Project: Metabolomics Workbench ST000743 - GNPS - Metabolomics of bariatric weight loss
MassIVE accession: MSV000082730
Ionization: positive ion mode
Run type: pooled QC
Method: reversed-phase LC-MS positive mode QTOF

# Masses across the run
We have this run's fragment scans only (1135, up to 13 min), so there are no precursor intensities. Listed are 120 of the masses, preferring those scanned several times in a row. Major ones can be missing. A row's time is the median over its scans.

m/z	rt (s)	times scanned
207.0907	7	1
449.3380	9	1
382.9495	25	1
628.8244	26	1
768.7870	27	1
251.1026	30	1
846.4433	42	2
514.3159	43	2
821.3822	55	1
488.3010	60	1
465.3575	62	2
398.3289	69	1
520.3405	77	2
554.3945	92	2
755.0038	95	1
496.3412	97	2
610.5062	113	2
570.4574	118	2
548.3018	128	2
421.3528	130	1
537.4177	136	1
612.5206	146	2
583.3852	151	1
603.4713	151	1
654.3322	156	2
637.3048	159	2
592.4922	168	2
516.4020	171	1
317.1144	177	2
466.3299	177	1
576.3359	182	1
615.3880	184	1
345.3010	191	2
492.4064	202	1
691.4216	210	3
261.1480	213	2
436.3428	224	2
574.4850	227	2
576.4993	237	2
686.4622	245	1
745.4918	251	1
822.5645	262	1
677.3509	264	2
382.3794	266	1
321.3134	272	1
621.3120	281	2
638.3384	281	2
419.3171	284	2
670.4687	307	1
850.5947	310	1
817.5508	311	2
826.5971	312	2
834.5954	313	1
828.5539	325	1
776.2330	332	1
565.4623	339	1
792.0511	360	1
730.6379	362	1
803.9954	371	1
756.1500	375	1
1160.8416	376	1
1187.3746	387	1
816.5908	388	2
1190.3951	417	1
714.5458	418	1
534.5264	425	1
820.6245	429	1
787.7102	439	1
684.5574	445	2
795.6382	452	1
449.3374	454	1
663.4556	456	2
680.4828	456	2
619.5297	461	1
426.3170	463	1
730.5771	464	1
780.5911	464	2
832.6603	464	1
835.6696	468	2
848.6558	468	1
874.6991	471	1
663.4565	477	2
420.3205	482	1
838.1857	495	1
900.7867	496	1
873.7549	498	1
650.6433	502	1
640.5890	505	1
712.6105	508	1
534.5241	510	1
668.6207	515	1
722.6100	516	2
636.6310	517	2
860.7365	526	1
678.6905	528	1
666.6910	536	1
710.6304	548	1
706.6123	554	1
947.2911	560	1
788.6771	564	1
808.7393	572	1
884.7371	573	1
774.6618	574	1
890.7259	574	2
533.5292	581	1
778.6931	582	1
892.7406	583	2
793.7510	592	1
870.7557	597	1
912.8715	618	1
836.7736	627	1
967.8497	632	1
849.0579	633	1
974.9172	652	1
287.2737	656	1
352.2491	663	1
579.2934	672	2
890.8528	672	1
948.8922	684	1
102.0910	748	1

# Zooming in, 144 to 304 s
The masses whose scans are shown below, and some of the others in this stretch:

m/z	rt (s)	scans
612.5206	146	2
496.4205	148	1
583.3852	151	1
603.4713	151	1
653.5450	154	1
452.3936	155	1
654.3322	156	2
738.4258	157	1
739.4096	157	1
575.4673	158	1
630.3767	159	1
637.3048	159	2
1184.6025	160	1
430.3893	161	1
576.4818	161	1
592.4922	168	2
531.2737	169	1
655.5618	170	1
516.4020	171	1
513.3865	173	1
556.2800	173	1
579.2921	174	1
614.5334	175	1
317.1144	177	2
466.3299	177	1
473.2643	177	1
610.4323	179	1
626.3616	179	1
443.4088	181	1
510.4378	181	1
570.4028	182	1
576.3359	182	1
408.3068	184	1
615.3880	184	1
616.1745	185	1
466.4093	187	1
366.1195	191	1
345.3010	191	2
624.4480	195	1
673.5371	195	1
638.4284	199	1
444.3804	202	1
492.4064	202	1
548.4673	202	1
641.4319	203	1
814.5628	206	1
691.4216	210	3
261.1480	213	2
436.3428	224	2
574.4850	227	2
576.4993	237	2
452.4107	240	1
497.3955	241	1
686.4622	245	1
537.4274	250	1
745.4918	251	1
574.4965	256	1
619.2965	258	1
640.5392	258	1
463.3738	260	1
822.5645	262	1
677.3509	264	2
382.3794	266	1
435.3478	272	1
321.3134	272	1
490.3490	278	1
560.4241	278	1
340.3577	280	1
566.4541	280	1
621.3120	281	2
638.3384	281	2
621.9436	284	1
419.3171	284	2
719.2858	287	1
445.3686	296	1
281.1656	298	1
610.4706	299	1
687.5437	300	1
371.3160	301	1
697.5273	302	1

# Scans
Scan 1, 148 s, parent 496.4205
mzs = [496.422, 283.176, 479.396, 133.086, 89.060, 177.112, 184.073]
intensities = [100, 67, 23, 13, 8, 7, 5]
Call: C26H58NO7+; most likely C26H54O7 as [M+NH4]+. No structure assigned. Confidence 0.99.
Peak assignments:
- 283.176: C12H27O7+
- 479.396: C26H55O7+ loss of NH3
- 496.422: precursor

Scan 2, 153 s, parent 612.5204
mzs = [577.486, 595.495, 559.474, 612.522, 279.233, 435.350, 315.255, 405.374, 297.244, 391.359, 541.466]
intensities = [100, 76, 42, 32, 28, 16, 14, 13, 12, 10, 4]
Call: C36H70NO6+; most likely C36H66O6 as [M+NH4]+. No structure assigned. Confidence 0.86.
Peak assignments:
- 279.233: C18H31O2+
- 297.244: C21H31N+•
- 315.255: C21H33NO+•
- 391.359: C26H47O2+
- 405.374: C27H49O2+
- 559.474: C36H63O4+ loss of 2 H2O + NH3
- 577.486: C36H65O5+ loss of H2O + NH3
- 595.495: C36H67O6+ loss of NH3
- 612.522: precursor

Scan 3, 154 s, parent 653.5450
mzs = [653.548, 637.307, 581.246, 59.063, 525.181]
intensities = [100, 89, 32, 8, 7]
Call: Ion formula probably C38H73N2O6+. Another ion of the same compound would help confirm this. Some main peaks are unassigned, so the spectrum may be mixed.

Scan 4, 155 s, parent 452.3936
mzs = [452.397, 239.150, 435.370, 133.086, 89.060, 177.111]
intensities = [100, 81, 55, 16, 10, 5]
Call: C24H54NO6+; most likely C24H50O6 as [M+NH4]+. No structure assigned. Confidence 0.98.
Possible structures for C24H50O6 [M+NH4]+ (probability):
- 0.43 CCCCCCCCCCCCCCOCCOCCOCCOCCOCCO
- 0.05 CCCCCCCCCCCCC(C)OCCOCCOCCOCCOCCO (in silico)
- 0.52 not listed
Peak assignments:
- 239.150: C10H23O6+
- 435.370: C24H51O6+ loss of NH3
- 452.397: precursor

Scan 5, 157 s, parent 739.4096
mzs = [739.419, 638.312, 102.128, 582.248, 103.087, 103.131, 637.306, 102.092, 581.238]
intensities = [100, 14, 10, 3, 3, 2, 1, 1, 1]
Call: Fragments with one fitting formula: 103.087 C4H11N2O+, 102.128 C6H16N+, 102.092 C5H12NO+. Formula: undetermined. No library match.

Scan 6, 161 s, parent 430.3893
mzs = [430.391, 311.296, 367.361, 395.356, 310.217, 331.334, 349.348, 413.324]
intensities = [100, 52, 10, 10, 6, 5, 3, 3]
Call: Candidate ion formulas, none certain: C25H52NO4+, score 0.48. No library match.

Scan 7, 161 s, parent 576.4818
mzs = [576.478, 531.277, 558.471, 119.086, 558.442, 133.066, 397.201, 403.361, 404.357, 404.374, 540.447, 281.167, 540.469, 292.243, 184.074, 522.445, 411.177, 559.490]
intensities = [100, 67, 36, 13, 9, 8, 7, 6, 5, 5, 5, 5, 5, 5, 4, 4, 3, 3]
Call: Losses from the precursor: H2O to 558.471. Fragments with one fitting formula: 119.086 C9H11+. Formula: undetermined. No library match.

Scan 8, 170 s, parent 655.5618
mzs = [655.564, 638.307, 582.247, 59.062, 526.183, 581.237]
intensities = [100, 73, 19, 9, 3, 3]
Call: Ion formula probably C38H75N2O6+. Another ion of the same compound would help confirm this.

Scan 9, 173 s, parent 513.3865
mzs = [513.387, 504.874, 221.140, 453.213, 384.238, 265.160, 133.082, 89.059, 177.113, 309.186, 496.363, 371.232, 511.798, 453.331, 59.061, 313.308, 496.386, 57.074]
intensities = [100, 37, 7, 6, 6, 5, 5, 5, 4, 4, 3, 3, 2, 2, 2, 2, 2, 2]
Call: Fragments with one fitting formula: 89.059 C4H9O2+, 59.061 C2H7N2+. Formula: undetermined. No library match.

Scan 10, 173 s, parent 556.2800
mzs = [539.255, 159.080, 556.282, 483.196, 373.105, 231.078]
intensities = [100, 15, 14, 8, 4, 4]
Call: Candidate ion formulas, none certain: C24H48NO9P2+, score 0.13. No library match.

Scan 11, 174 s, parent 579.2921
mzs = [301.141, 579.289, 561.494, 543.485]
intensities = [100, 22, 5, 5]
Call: The ion is C32H44NaO8+. Confidence 0.96.
Peak assignments:
- 301.141: C16H22NaO4+
- 579.289: precursor

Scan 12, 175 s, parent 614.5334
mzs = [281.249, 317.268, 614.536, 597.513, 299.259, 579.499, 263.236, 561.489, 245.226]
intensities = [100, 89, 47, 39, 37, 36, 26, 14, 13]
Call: C36H72NO6+; most likely C36H68O6 as [M+NH4]+. No structure assigned. Confidence 0.91.
Peak assignments:
- 245.226: C18H29+
- 263.236: C18H31O+
- 281.249: C18H33O2+
- 299.259: C18H35O3+
- 317.268: C18H37O4+
- 561.489: C36H65O4+ loss of 2 H2O + NH3
- 579.499: C36H67O5+ loss of H2O + NH3
- 614.536: precursor

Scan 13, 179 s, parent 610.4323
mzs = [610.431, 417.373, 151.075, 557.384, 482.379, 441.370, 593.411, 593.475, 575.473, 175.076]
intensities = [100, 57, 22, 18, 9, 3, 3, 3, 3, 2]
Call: C34H60NO8+; most likely C34H56O8 as [M+NH4]+. No structure assigned. Confidence 1.00.
Possible structures for C34H56O8 [M+NH4]+ (probability):
- 0.19 Cc1c(OC2OC(C(=O)O)C(O)C(O)C2O)cc2c(c1C)OC(C)(CCCC(C)CCCC(C)CCCC(C)C)CC2 (in silico)
- 0.81 not listed
Peak assignments:
- 151.075: C9H11O2+
- 175.076: C11H11O2+
- 417.373: C28H49O2+
- 557.384: C34H53O6+ loss of 2 H2O + NH3
- 610.431: precursor

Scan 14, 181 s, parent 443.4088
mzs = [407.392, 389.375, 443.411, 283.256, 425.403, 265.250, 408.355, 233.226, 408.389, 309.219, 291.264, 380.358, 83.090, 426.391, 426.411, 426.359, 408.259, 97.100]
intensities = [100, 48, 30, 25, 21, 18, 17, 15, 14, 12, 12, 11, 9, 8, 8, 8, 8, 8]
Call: The ion is C27H55O4+. A better scan would help confirm this.

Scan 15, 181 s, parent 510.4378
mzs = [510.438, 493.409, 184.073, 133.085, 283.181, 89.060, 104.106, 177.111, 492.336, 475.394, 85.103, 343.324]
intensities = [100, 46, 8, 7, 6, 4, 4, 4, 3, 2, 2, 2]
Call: C27H60NO7+; most likely C27H56O7 as [M+NH4]+. No structure assigned. Confidence 0.97.
Possible structures for C27H56O7 [M+NH4]+ (probability):
- 0.51 CCCCCCCCCCCCCCCOCCOCCOCCOCCOCCOCCO
- 0.49 not listed
Peak assignments:
- 493.409: C27H57O7+ loss of NH3
- 510.438: precursor

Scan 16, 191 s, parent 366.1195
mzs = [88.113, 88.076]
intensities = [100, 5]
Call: Fragments with one fitting formula: 88.113 C5H14N+, 88.076 C4H10NO+. Candidate ion formulas, none certain: C17H20NO8+, score 0.80. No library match.

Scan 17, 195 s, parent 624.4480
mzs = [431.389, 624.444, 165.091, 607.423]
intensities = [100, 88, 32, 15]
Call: C35H62NO8+; most likely C35H58O8 as [M+NH4]+. No structure assigned. Confidence 1.00.
Possible structures for C35H58O8 [M+NH4]+ (probability):
- 0.23 Cc1c(C)c2c(c(C)c1OC1OC(C(=O)O)C(O)C(O)C1O)CCC(C)(CCCC(C)CCCC(C)CCCC(C)C)O2 (in silico)
- 0.77 not listed
Peak assignments:
- 165.091: C10H13O2+
- 431.389: C29H51O2+
- 607.423: C35H59O8+ loss of NH3
- 624.444: precursor

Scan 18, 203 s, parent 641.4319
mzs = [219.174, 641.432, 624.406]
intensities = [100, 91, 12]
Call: Losses from the precursor: NH3 to 624.406. Candidate ion formulas, none certain: C33H61N4O6S+, score 0.23. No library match.

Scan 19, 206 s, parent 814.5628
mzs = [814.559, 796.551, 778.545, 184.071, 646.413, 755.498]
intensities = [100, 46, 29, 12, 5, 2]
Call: Ion formula probably C44H81NO10P+.

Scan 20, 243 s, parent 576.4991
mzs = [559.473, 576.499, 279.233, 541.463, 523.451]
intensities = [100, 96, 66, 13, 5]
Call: C36H66NO4+; most likely C36H62O4 as [M+NH4]+. No structure assigned. Confidence 0.98.
Peak assignments:
- 279.233: C18H31O2+
- 523.451: C36H59O2+ loss of 2 H2O + NH3
- 541.463: C36H61O3+ loss of H2O + NH3
- 559.473: C36H63O4+ loss of NH3
- 576.499: precursor

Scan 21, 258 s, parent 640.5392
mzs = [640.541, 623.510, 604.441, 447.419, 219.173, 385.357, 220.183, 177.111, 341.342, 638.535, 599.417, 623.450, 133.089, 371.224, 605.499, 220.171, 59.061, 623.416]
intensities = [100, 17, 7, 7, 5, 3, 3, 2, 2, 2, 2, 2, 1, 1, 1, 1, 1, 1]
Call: Losses from the precursor: NH3 to 623.510. Fragments with one fitting formula: 59.061 C2H7N2+. Formula: undetermined. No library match.

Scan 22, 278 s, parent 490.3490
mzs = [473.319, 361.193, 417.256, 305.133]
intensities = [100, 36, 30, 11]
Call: Ion formula probably C29H49NO3P+. Confidence 0.78. Likely class: Benzene and substituted derivatives.
Peak assignments:
- 361.193: C21H30O3P+
- 417.256: C25H38O3P+ loss of C4H11N
- 473.319: C29H46O3P+ loss of NH3

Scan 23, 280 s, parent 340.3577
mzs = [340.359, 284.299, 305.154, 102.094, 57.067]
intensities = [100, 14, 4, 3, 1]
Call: Ion formula probably C22H46NO+.

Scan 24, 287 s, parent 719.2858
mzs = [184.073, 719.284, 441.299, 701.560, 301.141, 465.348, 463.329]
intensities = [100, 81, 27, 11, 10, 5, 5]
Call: Candidate ion formulas, none certain: C31H53NaO13PS+, score 0.09. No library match.

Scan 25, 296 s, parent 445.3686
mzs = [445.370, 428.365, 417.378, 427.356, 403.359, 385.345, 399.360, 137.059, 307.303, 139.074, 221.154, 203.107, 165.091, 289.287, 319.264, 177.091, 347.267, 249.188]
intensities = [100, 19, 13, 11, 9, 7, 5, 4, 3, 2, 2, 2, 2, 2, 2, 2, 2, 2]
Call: The ion is C29H49O3+. Confidence 0.97.
Possible structures for C29H48O3 [M+H]+ (probability):
- 0.10 CC(=O)Oc1cc(C)c2c(c1)CCC(C)(CCCC(C)CCCC(C)CCCC(C)C)O2
- 0.04 CC(=CCC1=C(C)C(=O)C2(C)OC2(C)C1=O)CCCC(C)CCCC(C)CCCC(C)C
- 0.86 not listed
Peak assignments:
- 137.059: C8H9O2+
- 165.091: C10H13O2+
- 177.091: C11H13O2+
- 203.107: C13H15O2+
- 221.154: C14H21O2+
- 319.264: C21H35O2+
- 385.345: C27H45O+ loss of C2H4O2
- 399.360: C28H47O+ loss of CH2O2
- 403.359: C27H47O2+ loss of C2H2O
- 427.356: C29H47O2+ loss of H2O
- 428.365: C29H48O2+•
- 445.370: precursor

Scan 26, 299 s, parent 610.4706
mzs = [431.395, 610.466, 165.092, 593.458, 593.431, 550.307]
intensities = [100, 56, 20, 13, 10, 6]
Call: The ion is C35H64NO7+. Confidence 0.99.
Peak assignments:
- 165.092: C10H13O2+
- 610.466: precursor

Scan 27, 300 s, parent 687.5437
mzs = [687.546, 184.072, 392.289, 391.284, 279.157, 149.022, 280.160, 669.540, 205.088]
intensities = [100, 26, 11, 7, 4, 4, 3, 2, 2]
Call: Level 3: SM 33:2;O2 | C38H75N2O6P | [M+H]+. Only the total of carbons and double bonds is known.

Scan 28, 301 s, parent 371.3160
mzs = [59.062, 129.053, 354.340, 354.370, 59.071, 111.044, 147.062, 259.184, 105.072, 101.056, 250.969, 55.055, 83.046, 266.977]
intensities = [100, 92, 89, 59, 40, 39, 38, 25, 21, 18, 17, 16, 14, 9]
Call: The ion is C22H43O4+. A better scan would help confirm this.

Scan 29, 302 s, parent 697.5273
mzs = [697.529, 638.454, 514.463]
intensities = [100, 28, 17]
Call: C37H75N2NaO6P+; most likely C37H75N2O6P as [M+Na]+. No structure assigned. Confidence 0.88.
Peak assignments:
- 514.463: C34H60NO2+
- 638.454: C34H66NNaO6P+ loss of C3H9N
- 697.529: precursor

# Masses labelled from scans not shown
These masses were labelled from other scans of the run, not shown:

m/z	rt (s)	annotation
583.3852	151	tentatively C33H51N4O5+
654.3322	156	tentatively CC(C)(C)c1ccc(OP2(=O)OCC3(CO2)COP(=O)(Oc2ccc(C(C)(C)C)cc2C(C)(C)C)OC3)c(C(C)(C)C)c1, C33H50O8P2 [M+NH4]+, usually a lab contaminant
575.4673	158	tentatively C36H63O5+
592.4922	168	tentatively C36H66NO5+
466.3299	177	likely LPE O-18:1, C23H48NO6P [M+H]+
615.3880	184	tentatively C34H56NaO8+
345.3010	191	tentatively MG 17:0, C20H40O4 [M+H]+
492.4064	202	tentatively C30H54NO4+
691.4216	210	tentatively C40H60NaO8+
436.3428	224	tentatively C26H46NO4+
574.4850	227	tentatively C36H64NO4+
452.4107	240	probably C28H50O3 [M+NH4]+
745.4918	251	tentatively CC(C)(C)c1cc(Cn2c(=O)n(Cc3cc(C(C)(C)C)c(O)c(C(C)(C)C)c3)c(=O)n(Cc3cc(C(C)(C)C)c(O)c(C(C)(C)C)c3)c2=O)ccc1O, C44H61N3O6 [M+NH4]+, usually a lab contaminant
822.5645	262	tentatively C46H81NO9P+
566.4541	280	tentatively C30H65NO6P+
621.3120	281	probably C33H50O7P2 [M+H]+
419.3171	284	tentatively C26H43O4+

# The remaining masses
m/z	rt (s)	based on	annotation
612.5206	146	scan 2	probably C36H66O6 [M+NH4]+
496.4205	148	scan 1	probably C26H54O7 [M+NH4]+, in a PEG-type series, so probably a contaminant
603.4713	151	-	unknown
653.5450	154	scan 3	tentatively C38H73N2O6+ (the spectrum may be mixed)
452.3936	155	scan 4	probably C24H50O6 [M+NH4]+, in a PEG-type series, so probably a contaminant
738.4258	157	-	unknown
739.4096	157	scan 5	unknown
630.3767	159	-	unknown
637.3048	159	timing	probably [M+H]+ of the molecule that gives 654.3322 (C33H50O8P2), usually a lab contaminant
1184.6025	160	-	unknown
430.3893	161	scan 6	unknown
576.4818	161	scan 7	unknown
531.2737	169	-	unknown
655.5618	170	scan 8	tentatively C38H75N2O6+
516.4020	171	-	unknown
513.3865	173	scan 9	unknown
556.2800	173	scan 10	unknown
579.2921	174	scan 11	C32H44NaO8+
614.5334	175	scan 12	probably C36H68O6 [M+NH4]+
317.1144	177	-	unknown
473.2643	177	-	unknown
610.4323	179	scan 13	probably C34H56O8 [M+NH4]+
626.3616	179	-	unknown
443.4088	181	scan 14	probably C27H55O4+
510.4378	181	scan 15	probably C27H56O7 [M+NH4]+
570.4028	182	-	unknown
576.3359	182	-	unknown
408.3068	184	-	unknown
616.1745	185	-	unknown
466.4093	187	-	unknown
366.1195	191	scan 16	unknown
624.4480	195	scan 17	probably C35H58O8 [M+NH4]+
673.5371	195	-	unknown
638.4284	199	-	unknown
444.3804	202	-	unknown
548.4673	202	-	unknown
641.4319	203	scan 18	unknown
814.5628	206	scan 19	tentatively C44H81NO10P+
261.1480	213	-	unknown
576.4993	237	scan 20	probably C36H62O4 [M+NH4]+
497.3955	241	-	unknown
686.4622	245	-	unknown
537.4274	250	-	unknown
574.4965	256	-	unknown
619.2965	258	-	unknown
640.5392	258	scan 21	unknown
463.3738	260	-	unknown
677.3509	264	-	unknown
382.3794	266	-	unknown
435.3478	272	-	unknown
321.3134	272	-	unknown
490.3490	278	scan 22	tentatively C29H49NO3P+
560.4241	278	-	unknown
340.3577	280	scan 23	tentatively C22H46NO+
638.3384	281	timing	probably [M+NH4]+ of the molecule that gives 621.3120 (C33H50O7P2)
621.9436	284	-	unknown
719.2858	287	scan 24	unknown
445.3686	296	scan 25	C29H49O3+
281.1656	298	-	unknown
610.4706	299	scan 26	C35H64NO7+
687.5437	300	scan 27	SM 33:2;O2, C38H75N2O6P [M+H]+
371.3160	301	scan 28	probably C22H43O4+
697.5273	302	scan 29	probably C37H75N2O6P [M+Na]+

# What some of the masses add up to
- At 156 s, 2 masses probably come from one molecule, tentatively CC(C)(C)c1ccc(OP2(=O)OCC3(CO2)COP(=O)(Oc2ccc(C(C)(C)C)cc2C(C)(C)C)OC3)c(C(C)(C)C)c1 (C33H50O8P2), usually a lab contaminant: 654.3322 [M+NH4]+ and 637.3048 [M+H]+.
- At 281 s, 2 masses probably come from one molecule, C33H50O7P2: 621.3120 [M+H]+ and 638.3384 [M+NH4]+.